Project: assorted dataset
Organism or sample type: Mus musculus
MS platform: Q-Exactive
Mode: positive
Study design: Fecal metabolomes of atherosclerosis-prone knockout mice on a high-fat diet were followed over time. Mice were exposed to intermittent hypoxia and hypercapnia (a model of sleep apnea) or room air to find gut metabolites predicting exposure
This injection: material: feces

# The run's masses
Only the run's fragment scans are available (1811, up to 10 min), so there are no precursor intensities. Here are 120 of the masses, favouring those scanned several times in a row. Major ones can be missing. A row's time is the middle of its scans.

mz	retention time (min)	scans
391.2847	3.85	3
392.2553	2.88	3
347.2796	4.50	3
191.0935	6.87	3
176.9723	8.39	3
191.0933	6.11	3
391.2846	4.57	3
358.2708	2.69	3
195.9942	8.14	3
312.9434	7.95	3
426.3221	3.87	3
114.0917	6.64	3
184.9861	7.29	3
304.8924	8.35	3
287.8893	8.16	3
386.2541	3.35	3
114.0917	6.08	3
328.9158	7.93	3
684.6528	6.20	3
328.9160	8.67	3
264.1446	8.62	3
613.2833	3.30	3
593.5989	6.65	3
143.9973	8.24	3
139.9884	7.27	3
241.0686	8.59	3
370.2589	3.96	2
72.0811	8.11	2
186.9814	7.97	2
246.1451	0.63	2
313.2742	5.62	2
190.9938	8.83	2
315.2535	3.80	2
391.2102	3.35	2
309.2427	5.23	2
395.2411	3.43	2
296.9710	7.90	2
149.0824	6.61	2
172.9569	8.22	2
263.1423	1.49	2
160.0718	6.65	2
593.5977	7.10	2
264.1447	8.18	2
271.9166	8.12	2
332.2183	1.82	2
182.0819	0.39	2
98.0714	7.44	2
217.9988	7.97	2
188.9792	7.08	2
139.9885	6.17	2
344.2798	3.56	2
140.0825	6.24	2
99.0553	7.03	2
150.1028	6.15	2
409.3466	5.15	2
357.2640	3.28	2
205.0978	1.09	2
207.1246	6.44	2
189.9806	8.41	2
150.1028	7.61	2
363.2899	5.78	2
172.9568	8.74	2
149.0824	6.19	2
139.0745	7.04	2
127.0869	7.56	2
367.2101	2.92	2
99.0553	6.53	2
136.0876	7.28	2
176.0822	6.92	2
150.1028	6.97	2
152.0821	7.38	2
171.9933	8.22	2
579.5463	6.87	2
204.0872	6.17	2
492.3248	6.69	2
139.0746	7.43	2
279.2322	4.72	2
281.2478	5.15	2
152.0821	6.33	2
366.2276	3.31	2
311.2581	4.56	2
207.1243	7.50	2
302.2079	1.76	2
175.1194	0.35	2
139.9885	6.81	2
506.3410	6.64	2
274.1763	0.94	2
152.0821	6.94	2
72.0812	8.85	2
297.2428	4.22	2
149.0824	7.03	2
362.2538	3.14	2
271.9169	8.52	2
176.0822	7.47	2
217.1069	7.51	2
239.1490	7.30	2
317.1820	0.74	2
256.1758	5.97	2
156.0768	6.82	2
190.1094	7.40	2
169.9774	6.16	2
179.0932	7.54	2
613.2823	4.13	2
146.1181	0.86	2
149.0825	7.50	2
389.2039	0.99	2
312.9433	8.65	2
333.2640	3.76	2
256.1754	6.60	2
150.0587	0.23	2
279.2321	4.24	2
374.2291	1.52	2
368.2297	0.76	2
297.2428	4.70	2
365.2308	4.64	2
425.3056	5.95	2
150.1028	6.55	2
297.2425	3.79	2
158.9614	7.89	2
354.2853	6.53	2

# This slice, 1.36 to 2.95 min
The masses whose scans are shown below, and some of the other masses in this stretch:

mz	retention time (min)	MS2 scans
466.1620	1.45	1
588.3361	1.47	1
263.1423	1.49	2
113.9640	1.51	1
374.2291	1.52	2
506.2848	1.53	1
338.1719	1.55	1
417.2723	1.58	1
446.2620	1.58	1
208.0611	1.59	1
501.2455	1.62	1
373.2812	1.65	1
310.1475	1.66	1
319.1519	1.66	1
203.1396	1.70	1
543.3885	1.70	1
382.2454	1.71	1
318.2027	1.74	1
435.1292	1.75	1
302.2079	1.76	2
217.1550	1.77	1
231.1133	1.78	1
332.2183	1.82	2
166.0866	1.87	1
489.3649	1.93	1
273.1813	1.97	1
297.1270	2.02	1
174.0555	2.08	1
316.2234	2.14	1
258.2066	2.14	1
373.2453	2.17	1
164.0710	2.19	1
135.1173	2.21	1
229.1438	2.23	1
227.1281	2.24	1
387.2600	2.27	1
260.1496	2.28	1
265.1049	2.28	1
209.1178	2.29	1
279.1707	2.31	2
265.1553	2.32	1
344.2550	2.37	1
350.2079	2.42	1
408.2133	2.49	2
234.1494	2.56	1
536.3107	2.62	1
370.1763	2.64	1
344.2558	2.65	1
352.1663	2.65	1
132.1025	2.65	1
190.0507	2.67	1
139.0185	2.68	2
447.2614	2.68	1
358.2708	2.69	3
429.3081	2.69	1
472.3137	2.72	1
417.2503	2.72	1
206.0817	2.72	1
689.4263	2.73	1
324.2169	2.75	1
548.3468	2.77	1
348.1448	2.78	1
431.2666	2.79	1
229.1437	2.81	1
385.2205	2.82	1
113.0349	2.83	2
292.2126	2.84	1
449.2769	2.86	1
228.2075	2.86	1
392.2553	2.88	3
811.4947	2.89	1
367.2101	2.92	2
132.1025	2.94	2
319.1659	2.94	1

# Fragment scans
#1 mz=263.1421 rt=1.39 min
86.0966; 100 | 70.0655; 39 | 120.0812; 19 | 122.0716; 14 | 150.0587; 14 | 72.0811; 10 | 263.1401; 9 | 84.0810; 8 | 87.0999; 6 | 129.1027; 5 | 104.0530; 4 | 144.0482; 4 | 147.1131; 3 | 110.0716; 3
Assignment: Ion C11H23N2O3S+, likely [M+H]+ of C11H22N2O3S; structure open. (p = 0.93). Class: Carboxylic acids and derivatives.
Peak assignments:
- 263.1401: C11H23N2O3S+ (precursor)
- 150.0587: C5H12NO2S+ (loss of C6H11NO)
- 129.1027: C6H13N2O+ (loss of C5H10O2S)
- 120.0812: C8H10N+
- 104.0530: C4H10NS+ (loss of C7H13NO3)
- 86.0966: C5H12N+ (loss of C6H11NO3S)
- 84.0810: C5H10N+ (loss of C6H13NO3S)
- 72.0811: C4H10N+ (loss of C7H13NO3S)
- 70.0655: C4H8N+ (loss of C7H15NO3S)
Structure candidates for C11H22N2O3S [M+H]+, most likely first:
- Leu-met, CSCCC(NC(=O)C(N)CC(C)C)C(=O)O, p=0.17
- H-Ile-Met-OH, CCC(C)C(N)C(=O)NC(CCSC)C(=O)O, p=0.07
- none of these, p=0.76

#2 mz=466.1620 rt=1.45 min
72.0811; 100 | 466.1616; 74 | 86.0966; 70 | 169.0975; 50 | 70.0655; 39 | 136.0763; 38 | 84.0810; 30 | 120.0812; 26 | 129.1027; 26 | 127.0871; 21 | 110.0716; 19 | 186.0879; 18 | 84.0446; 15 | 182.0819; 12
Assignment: Candidate ion formulas, none certain: C24H24N3O7+, score 0.29. Low-mass fragments fit 169.0975 C8H13N2O2+, 136.0763 C8H10NO+, 129.1027 C6H13N2O+, 127.0871 C6H11N2O+, 120.0812 C8H10N+, 110.0716 C5H8N3+, 86.0966 C5H12N+, 84.0810 C5H10N+, 84.0446 C4H6NO+, 72.0811 C4H10N+, 70.0655 C4H8N+.

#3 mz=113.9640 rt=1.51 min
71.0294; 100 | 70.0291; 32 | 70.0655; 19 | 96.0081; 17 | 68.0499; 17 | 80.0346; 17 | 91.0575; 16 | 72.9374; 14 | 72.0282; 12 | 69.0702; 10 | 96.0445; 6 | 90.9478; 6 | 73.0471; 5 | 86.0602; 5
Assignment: No confident match or formula.

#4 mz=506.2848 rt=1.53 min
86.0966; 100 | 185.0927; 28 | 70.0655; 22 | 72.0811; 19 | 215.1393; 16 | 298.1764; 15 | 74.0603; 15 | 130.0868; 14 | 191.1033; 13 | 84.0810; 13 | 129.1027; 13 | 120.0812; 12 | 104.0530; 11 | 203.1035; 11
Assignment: Best ion formula, uncertain: C21H40N5O9+. (p = 0.65).
Peak assignments:
- 298.1764: C14H24N3O4+
- 215.1393: C10H19N2O3+
- 203.1035: C8H15N2O4+
- 191.1033: C7H15N2O4+
- 185.0927: C8H13N2O3+
- 130.0868: C6H12NO2+
- 129.1027: C6H13N2O+
- 120.0812: C8H10N+
- 86.0966: C5H12N+
- 84.0810: C5H10N+
- 74.0603: C3H8NO+
- 72.0811: C4H10N+
- 70.0655: C4H8N+
Structure candidates for C21H39N5O9 [M+H]+, most likely first:
- CC(C)CC(NC(=O)C(NC(=O)C(N)C(C)O)C(C)O)C(=O)NC(C(=O)NC(C)C(=O)O)C(C)O (in silico), p=0.11
- none of these, p=0.89

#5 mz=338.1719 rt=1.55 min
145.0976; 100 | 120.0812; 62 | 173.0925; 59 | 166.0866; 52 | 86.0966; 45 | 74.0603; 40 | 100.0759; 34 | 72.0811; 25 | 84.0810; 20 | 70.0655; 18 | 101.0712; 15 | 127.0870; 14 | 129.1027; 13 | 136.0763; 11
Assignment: Tentatively Thr-Ala-Phe, CC(NC(=O)C(N)C(C)O)C(=O)NC(Cc1ccccc1)C(=O)O or a related isomer (C16H23N3O5, [M+H]+). (p = 0.52).
Peak assignments:
- 173.0925: C7H13N2O3+ (loss of C9H11NO2)
- 166.0866: C9H12NO2+ (loss of C7H12N2O3)
- 145.0976: C6H13N2O2+ (loss of C10H11NO3)
- 136.0763: C8H10NO+
- 129.1027: C6H13N2O+
- 127.0870: C6H11N2O+
- 120.0812: C8H10N+
- 101.0712: C4H9N2O+
- 100.0759: C5H10NO+
- 86.0966: C5H12N+
- 84.0810: C5H10N+
- 74.0603: C3H8NO+
- 72.0811: C4H10N+
- 70.0655: C4H8N+
Structure candidates for C16H23N3O5 [M+H]+, most likely first:
- Thr-Ala-Phe, CC(NC(=O)C(N)C(C)O)C(=O)NC(Cc1ccccc1)C(=O)O, p=0.27
- Ala-Thr-Phe, CC(N)C(=O)NC(C(=O)NC(Cc1ccccc1)C(=O)O)C(C)O, p=0.05
- none of these, p=0.68

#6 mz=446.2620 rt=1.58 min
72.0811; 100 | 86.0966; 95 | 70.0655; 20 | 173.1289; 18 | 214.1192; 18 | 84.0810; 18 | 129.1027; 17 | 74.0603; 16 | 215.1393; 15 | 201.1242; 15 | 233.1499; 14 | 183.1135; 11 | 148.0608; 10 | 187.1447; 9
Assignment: Best ion formula, uncertain: C19H36N5O7+. Another ion of the same compound would help confirm this. (p = 0.66).
Peak assignments:
- 233.1499: C10H21N2O4+
- 215.1393: C10H19N2O3+
- 214.1192: C9H16N3O3+
- 201.1242: C9H17N2O3+
- 187.1447: C9H19N2O2+
- 183.1135: C9H15N2O2+
- 173.1289: C8H17N2O2+
- 148.0608: C5H10NO4+
- 129.1027: C6H13N2O+
- 86.0966: C5H12N+
- 84.0810: C5H10N+
- 74.0603: C3H8NO+
- 72.0811: C4H10N+
- 70.0655: C4H8N+

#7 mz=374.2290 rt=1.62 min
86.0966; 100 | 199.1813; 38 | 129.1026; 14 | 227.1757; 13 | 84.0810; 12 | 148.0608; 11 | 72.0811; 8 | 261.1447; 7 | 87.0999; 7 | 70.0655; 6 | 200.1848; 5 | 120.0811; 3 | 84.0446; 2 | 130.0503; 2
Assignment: Tentatively Ile-Ile-Glu, CCC(C)C(N)C(=O)NC(C(=O)NC(CCC(=O)O)C(=O)O)C(C)CC or a related isomer (C17H31N3O6, [M+H]+). (p = 0.51).
Peak assignments:
- 261.1447: C11H21N2O5+ (loss of C6H11NO)
- 227.1757: C12H23N2O2+ (loss of C5H9NO4)
- 199.1813: C11H23N2O+ (loss of C6H9NO5)
- 148.0608: C5H10NO4+
- 129.1026: C6H13N2O+
- 86.0966: C5H12N+
- 84.0810: C5H10N+
- 72.0811: C4H10N+
- 70.0655: C4H8N+
Structure candidates for C17H31N3O6 [M+H]+, most likely first:
- Ile-Ile-Glu, CCC(C)C(N)C(=O)NC(C(=O)NC(CCC(=O)O)C(=O)O)C(C)CC, p=0.16
- Leu-Leu-Glu, CC(C)CC(N)C(=O)NC(CC(C)C)C(=O)NC(CCC(=O)O)C(=O)O, p=0.10
- Ile-Leu-Glu, CCC(C)C(N)C(=O)NC(CC(C)C)C(=O)NC(CCC(=O)O)C(=O)O, p=0.07
- Leu-Ile-Glu, CCC(C)C(NC(=O)C(N)CC(C)C)C(=O)NC(CCC(=O)O)C(=O)O, p=0.05
- none of these, p=0.62

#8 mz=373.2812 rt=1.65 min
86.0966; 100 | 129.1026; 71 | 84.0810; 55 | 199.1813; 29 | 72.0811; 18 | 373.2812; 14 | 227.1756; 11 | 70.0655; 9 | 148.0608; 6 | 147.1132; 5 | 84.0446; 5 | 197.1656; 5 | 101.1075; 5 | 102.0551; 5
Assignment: Tentatively Leu-Lys-Leu, CC(C)CC(N)C(=O)NC(CCCCN)C(=O)NC(CC(C)C)C(=O)O or a related isomer (C18H36N4O4, [M+H]+). (p = 0.51).
Peak assignments:
- 373.2812: C18H37N4O4+ (precursor)
- 227.1756: C12H23N2O2+ (loss of C6H14N2O2)
- 199.1813: C11H23N2O+ (loss of C7H14N2O3)
- 197.1656: C11H21N2O+ (loss of C7H16N2O3)
- 148.0608: C5H10NO4+
- 147.1132: C6H15N2O2+
- 129.1026: C6H13N2O+
- 102.0551: C4H8NO2+
- 101.1075: C5H13N2+
- 86.0966: C5H12N+
- 84.0810: C5H10N+
- 84.0446: C4H6NO+
- 72.0811: C4H10N+
- 70.0655: C4H8N+

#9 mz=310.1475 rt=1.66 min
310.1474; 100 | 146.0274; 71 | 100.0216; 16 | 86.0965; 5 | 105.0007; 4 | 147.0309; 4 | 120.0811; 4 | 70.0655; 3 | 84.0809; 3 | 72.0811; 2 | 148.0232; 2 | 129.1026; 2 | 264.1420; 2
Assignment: Candidate ion formulas, none certain: C16H24NO3S+, score 0.85. If right, neutral C16H23NO3S, [M+H]+. If C16H24NO3S+: peaks explained: 146.0274 C5H8NO2S+, 120.0811 C8H10N+, 105.0007 C3H5O2S+, 100.0216 C4H6NS+, 86.0965 C5H12N+, 84.0809 C5H10N+, 70.0655 C4H8N+.

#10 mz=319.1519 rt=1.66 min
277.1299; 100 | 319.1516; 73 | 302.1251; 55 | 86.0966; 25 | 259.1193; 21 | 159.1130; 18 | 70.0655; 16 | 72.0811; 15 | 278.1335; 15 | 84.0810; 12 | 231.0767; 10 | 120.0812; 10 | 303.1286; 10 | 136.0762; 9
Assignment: Best ion formula, uncertain: C14H19N6O3+. This scan alone may not settle the call. (p = 0.75).
Peak assignments:
- 319.1516: C14H19N6O3+ (precursor)
- 302.1251: C14H16N5O3+ (loss of NH3)
- 277.1299: C13H17N4O3+ (loss of CH2N2)
- 259.1193: C13H15N4O2+ (loss of CH4N2O)
- 231.0767: C12H11N2O3+ (loss of C2H8N4)
- 159.1130: C7H15N2O2+ (loss of C7H4N4O)
- 136.0762: C8H10NO+ (loss of C6H9N5O2)
- 120.0812: C8H10N+ (loss of C6H9N5O3)
- 86.0966: C5H12N+
- 84.0810: C5H10N+
- 72.0811: C4H10N+
- 70.0655: C4H8N+

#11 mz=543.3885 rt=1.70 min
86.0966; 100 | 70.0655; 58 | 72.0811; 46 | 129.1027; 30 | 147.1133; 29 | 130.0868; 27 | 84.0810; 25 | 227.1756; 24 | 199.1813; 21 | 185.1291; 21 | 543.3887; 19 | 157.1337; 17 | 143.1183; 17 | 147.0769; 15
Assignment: Low-mass fragments fit 157.1337 C8H17N2O+, 147.1133 C6H15N2O2+, 147.0769 C5H11N2O3+, 143.1183 C7H15N2O+, 130.0868 C6H12NO2+, 129.1027 C6H13N2O+, 86.0966 C5H12N+, 84.0810 C5H10N+, 72.0811 C4H10N+, 70.0655 C4H8N+.

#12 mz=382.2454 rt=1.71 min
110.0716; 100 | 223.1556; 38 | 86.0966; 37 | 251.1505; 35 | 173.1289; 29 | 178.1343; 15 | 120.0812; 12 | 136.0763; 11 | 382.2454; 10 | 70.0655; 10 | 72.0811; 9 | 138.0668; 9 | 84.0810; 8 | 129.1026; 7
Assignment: Tentatively CCC(C)C(NC(=O)C(Cc1cnc[nH]1)NC(=O)C(N)CC(C)C)C(=O)O or a related isomer (C18H31N5O4, [M+H]+). (p = 0.52). Class: Polypeptides.
Peak assignments:
- 382.2454: C18H32N5O4+ (precursor)
- 251.1505: C12H19N4O2+ (loss of C6H13NO2)
- 223.1556: C11H19N4O+ (loss of C7H13NO3)
- 178.1343: C10H16N3+
- 173.1289: C8H17N2O2+
- 138.0668: C6H8N3O+
- 136.0763: C8H10NO+
- 129.1026: C6H13N2O+
- 120.0812: C8H10N+
- 110.0716: C5H8N3+
- 86.0966: C5H12N+
- 84.0810: C5H10N+
- 72.0811: C4H10N+
- 70.0655: C4H8N+

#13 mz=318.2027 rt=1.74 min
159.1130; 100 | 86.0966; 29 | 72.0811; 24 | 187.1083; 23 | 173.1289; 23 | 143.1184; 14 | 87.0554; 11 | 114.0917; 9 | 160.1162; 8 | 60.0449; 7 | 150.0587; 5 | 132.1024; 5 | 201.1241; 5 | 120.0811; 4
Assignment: Ion C14H28N3O5+, likely [M+H]+ of C14H27N3O5; structure open. (p = 0.98). Class: Carboxylic acids and derivatives.
Peak assignments:
- 201.1241: C9H17N2O3+ (loss of C5H11NO2)
- 187.1083: C8H15N2O3+ (loss of C6H13NO2)
- 173.1289: C8H17N2O2+ (loss of C6H11NO3)
- 159.1130: C7H15N2O2+ (loss of C7H13NO3)
- 143.1184: C7H15N2O+ (loss of C7H13NO4)
- 132.1024: C6H14NO2+ (loss of C8H14N2O3)
- 120.0811: C8H10N+
- 114.0917: C6H12NO+
- 87.0554: C3H7N2O+
- 86.0966: C5H12N+
- 72.0811: C4H10N+
- 60.0449: C2H6NO+
Structure candidates for C14H27N3O5 [M+H]+, most likely first:
- Ser-Val-Ile, CCC(C)C(NC(=O)C(NC(=O)C(N)CO)C(C)C)C(=O)O, p=0.20
- Ser-Val-Leu, CC(C)CC(NC(=O)C(NC(=O)C(N)CO)C(C)C)C(=O)O, p=0.15
- Ser-Leu-Val, CC(C)CC(NC(=O)C(N)CO)C(=O)NC(C(=O)O)C(C)C, p=0.07
- none of these, p=0.58

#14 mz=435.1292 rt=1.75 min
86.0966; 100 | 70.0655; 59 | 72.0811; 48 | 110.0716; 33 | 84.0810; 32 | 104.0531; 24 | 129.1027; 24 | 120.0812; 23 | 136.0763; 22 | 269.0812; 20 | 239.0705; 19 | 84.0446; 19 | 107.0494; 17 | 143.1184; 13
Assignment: Low-mass fragments fit 143.1184 C7H15N2O+, 136.0763 C8H10NO+, 129.1027 C6H13N2O+, 120.0812 C8H10N+, 110.0716 C5H8N3+, 107.0494 C7H7O+, 86.0966 C5H12N+, 84.0810 C5H10N+, 84.0446 C4H6NO+, 72.0811 C4H10N+, 70.0655 C4H8N+.

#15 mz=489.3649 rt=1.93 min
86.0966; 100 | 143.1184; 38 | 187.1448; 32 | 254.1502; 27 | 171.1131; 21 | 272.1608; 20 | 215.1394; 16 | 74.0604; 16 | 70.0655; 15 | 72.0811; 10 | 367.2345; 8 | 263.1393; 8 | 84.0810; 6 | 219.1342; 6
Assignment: Best ion formula, uncertain: C24H49N4O6+. This scan alone may not settle the call. (p = 0.67).
Peak assignments:
- 272.1608: C12H22N3O4+
- 263.1393: C14H19N2O3+
- 254.1502: C12H20N3O3+
- 219.1342: C9H19N2O4+
- 215.1394: C10H19N2O3+
- 187.1448: C9H19N2O2+
- 171.1131: C8H15N2O2+
- 143.1184: C7H15N2O+
- 86.0966: C5H12N+
- 84.0810: C5H10N+
- 74.0604: C3H8NO+
- 72.0811: C4H10N+
- 70.0655: C4H8N+
Structure candidates for C12H24N2O3 [2M+H]+, most likely first:
- H-Leu-Ile-OH, CCC(C)C(NC(=O)C(N)CC(C)C)C(=O)O, p=0.17
- Leucylleucine, CC(C)CC(N)C(=O)NC(CC(C)C)C(=O)O, p=0.08
- Isoleucylisoleucine, CCC(C)C(N)C(=O)NC(C(=O)O)C(C)CC, p=0.07
- H-Ile-Leu-OH, CCC(C)C(N)C(=O)NC(CC(C)C)C(=O)O, p=0.05
- none of these, p=0.63

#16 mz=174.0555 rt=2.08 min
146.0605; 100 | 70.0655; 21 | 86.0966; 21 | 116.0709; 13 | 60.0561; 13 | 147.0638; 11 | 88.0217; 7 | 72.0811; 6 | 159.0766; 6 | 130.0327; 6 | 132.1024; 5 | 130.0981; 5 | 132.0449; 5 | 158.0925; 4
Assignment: Best ion formula, uncertain: C10H8NO2+. Another ion of the same compound would help confirm this. (p = 0.62).
Peak assignments:
- 146.0605: C9H8NO+ (loss of CO)
- 132.0449: C8H6NO+ (loss of C2H2O)

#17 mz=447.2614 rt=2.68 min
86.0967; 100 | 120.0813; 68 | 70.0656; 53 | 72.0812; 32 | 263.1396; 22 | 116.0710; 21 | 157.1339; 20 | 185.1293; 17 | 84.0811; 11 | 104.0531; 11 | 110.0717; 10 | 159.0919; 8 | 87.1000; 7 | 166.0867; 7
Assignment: Candidate ion formulas, none certain: C23H35N4O5+, score 0.13. Low-mass fragments fit 159.0919 C10H11N2+, 157.1339 C8H17N2O+, 120.0813 C8H10N+, 116.0710 C5H10NO2+, 110.0717 C5H8N3+, 86.0967 C5H12N+, 84.0811 C5H10N+, 72.0812 C4H10N+, 70.0656 C4H8N+.

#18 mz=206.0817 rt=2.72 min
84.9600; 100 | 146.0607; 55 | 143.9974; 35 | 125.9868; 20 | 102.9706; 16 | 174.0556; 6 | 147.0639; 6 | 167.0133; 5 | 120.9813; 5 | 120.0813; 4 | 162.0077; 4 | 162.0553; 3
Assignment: Likely calcium adduct ion: CaC5H16N3O3+. (p = 0.82)

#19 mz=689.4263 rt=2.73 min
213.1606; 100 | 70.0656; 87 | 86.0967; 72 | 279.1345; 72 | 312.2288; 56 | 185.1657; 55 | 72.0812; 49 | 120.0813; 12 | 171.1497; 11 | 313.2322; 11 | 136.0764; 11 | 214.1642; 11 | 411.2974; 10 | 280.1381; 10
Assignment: Low-mass fragments fit 171.1497 C9H19N2O+, 136.0764 C8H10NO+, 120.0813 C8H10N+, 86.0967 C5H12N+, 72.0812 C4H10N+, 70.0656 C4H8N+.

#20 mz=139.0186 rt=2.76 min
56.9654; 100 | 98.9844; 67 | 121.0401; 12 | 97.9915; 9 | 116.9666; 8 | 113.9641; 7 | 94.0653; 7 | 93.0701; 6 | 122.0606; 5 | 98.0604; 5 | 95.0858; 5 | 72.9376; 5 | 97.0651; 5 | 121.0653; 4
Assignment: Likely inorganic or metal-containing ion. This scan alone may not settle the call. (p = 0.70)

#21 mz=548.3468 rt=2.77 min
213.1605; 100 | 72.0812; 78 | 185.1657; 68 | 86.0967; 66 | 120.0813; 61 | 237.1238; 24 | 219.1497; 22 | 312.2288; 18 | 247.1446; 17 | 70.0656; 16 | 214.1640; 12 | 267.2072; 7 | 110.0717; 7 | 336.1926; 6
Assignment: Ion C28H46N5O6+, likely [M+H]+ of C28H45N5O6; structure open. (p = 0.86).
Peak assignments:
- 336.1926: C17H26N3O4+
- 312.2288: C16H30N3O3+
- 267.2072: C15H27N2O2+
- 247.1446: C14H19N2O2+
- 237.1238: C12H17N2O3+
- 219.1497: C13H19N2O+
- 213.1605: C11H21N2O2+
- 185.1657: C10H21N2O+
- 120.0813: C8H10N+
- 110.0717: C5H8N3+
- 86.0967: C5H12N+
- 72.0812: C4H10N+
- 70.0656: C4H8N+

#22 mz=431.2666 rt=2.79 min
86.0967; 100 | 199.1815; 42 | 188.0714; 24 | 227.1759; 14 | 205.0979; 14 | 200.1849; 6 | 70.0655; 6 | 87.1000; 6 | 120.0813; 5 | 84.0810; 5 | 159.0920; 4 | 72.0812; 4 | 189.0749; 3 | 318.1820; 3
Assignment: Ion C23H35N4O4+, likely [M+H]+ of C23H34N4O4; structure open. (p = 0.99). Class: Polypeptides.
Peak assignments:
- 227.1759: C12H23N2O2+
- 205.0979: C11H13N2O2+
- 199.1815: C11H23N2O+
- 188.0714: C11H10NO2+
- 159.0920: C10H11N2+
- 120.0813: C8H10N+
- 86.0967: C5H12N+
- 84.0810: C5H10N+
- 72.0812: C4H10N+
- 70.0655: C4H8N+
Structure candidates for C23H34N4O4 [M+H]+, most likely first:
- CC(C)CC(N)C(=O)NC(CC(C)C)C(=O)NC(Cc1c[nH]c2ccccc12)C(=O)O, p=0.17
- CCC(C)C(N)C(=O)NC(CC(C)C)C(=O)NC(Cc1c[nH]c2ccccc12)C(=O)O, p=0.12
- CCC(C)C(NC(=O)C(N)CC(C)C)C(=O)NC(Cc1c[nH]c2ccccc12)C(=O)O, p=0.10
- CCC(C)C(N)C(=O)NC(C(=O)NC(Cc1c[nH]c2ccccc12)C(=O)O)C(C)CC, p=0.08
- none of these, p=0.53

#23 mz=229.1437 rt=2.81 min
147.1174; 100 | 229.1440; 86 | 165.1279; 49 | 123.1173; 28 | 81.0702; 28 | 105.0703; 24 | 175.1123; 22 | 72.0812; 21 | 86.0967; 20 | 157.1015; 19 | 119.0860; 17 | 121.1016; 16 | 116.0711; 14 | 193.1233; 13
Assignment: Losses from the precursor: 2 H2O to 193.1233, 3 H2O to 175.1123, CH2O2 + H2O to 165.1279. Low-mass fragments fit 165.1279 C11H17O+, 123.1173 C9H15+, 121.1016 C9H13+, 86.0967 C5H12N+, 81.0702 C6H9+, 72.0812 C4H10N+.

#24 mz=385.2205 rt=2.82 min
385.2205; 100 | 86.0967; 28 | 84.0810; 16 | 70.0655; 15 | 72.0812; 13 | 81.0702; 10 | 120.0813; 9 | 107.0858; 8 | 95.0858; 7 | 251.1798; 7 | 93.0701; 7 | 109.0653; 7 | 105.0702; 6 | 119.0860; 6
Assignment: Low-mass fragments fit 120.0813 C8H10N+, 119.0860 C9H11+, 109.0653 C7H9O+, 107.0858 C8H11+, 105.0702 C8H9+, 95.0858 C7H11+, 93.0701 C7H9+, 86.0967 C5H12N+, 84.0810 C5H10N+, 81.0702 C6H9+, 72.0812 C4H10N+, 70.0655 C4H8N+.

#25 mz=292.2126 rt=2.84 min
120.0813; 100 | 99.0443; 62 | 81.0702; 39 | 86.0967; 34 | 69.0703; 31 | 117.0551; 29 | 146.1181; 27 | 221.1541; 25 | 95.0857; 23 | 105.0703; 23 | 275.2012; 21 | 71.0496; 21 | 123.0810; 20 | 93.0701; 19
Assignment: Best ion formula, uncertain: C14H30NO5+. This scan alone may not settle the call. (p = 0.82).
Peak assignments:
- 221.1541: C14H21O2+
- 123.0810: C8H11O+
- 117.0551: C5H9O3+ (loss of C9H21NO2)
- 105.0703: C8H9+
- 99.0443: C5H7O2+
- 95.0857: C7H11+
- 93.0701: C7H9+
- 81.0702: C6H9+
- 71.0496: C4H7O+
- 69.0703: C5H9+

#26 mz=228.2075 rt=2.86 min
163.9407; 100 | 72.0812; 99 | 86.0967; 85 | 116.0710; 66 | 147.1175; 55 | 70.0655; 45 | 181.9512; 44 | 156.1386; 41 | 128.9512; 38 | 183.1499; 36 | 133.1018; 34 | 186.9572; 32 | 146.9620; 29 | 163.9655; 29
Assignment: Best ion formula, uncertain: C12H26N3O+. The call may need more than this one scan.

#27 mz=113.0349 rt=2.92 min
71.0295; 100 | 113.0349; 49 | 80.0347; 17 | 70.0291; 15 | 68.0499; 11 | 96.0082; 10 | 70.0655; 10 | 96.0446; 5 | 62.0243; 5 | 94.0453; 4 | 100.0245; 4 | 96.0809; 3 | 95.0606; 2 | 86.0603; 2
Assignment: Ion C4H5N2O2+, likely [M+H]+ of C4H4N2O2; structure open. Much of the strong signal is not assigned to this ion.

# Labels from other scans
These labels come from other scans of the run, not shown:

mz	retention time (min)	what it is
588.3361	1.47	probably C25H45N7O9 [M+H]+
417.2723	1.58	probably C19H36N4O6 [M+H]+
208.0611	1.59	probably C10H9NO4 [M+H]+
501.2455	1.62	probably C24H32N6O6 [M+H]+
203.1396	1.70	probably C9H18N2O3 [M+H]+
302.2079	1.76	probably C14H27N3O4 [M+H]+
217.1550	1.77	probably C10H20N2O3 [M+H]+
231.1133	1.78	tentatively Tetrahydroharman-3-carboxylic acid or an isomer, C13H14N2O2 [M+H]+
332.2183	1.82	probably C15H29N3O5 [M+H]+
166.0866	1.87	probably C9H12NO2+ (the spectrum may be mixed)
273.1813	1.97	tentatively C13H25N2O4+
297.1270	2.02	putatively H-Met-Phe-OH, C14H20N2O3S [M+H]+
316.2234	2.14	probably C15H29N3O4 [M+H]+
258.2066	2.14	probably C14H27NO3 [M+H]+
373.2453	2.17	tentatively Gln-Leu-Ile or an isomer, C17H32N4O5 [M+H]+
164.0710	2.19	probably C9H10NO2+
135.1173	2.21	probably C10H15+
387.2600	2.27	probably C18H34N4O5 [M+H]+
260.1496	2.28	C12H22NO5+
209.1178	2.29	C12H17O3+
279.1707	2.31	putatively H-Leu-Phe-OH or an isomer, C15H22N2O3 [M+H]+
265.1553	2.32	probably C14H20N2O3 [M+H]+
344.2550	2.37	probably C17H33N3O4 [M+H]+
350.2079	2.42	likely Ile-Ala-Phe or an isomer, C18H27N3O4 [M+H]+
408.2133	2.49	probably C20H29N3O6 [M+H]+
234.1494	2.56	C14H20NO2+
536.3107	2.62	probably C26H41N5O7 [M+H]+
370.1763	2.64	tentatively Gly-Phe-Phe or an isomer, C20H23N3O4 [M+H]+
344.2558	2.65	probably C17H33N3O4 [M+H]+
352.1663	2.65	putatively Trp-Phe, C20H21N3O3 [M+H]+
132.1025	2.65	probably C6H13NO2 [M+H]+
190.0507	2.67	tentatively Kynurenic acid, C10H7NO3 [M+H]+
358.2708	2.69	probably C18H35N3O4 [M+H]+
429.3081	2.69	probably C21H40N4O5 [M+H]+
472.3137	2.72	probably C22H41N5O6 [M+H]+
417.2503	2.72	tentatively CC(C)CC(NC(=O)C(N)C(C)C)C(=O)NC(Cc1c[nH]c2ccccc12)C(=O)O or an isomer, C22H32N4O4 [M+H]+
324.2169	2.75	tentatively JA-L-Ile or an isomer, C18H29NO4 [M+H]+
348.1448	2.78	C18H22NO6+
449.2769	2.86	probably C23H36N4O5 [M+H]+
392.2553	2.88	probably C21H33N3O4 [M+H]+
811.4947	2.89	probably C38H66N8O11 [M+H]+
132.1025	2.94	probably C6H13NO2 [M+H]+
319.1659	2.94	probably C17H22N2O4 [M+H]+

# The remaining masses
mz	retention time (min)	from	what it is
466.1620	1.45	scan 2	not assigned
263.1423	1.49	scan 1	probably C11H22N2O3S [M+H]+
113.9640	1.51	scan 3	not assigned
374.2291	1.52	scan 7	tentatively Ile-Ile-Glu or an isomer, C17H31N3O6 [M+H]+
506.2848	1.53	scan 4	tentatively C21H40N5O9+
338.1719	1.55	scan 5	tentatively Thr-Ala-Phe or an isomer, C16H23N3O5 [M+H]+
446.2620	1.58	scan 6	tentatively C19H36N5O7+
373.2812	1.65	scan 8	tentatively Leu-Lys-Leu or an isomer, C18H36N4O4 [M+H]+
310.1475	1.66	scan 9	not assigned
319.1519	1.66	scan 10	tentatively C14H19N6O3+
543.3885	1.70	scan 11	not assigned
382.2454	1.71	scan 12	tentatively CCC(C)C(NC(=O)C(Cc1cnc[nH]1)NC(=O)C(N)CC(C)C)C(=O)O or an isomer, C18H31N5O4 [M+H]+
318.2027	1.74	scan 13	probably C14H27N3O5 [M+H]+
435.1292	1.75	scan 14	not assigned
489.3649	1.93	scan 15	tentatively C24H49N4O6+
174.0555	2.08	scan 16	tentatively C10H8NO2+
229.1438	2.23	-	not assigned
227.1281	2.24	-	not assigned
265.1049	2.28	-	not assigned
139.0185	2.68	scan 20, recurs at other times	probably an inorganic or metal-containing ion (perhaps background, or a peak's tail)
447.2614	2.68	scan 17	not assigned
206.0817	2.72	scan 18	probably a calcium adduct ion
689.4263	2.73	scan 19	not assigned
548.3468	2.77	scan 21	probably C28H45N5O6 [M+H]+
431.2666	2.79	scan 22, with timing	probably [M+H-H2O]+ of the molecule that gives 449.2769 (C23H36N4O5)
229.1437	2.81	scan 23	not assigned
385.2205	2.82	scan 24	not assigned
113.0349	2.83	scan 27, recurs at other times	probably C4H4N2O2 [M+H]+ (the spectrum may be mixed) (perhaps background, or a peak's tail)
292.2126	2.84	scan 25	tentatively C14H30NO5+
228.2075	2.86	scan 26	tentatively C12H26N3O+
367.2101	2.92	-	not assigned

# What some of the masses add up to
- At 2.86 min, 2 masses probably come from one molecule, C23H36N4O5: 449.2769 [M+H]+ and 431.2666 [M+H-H2O]+.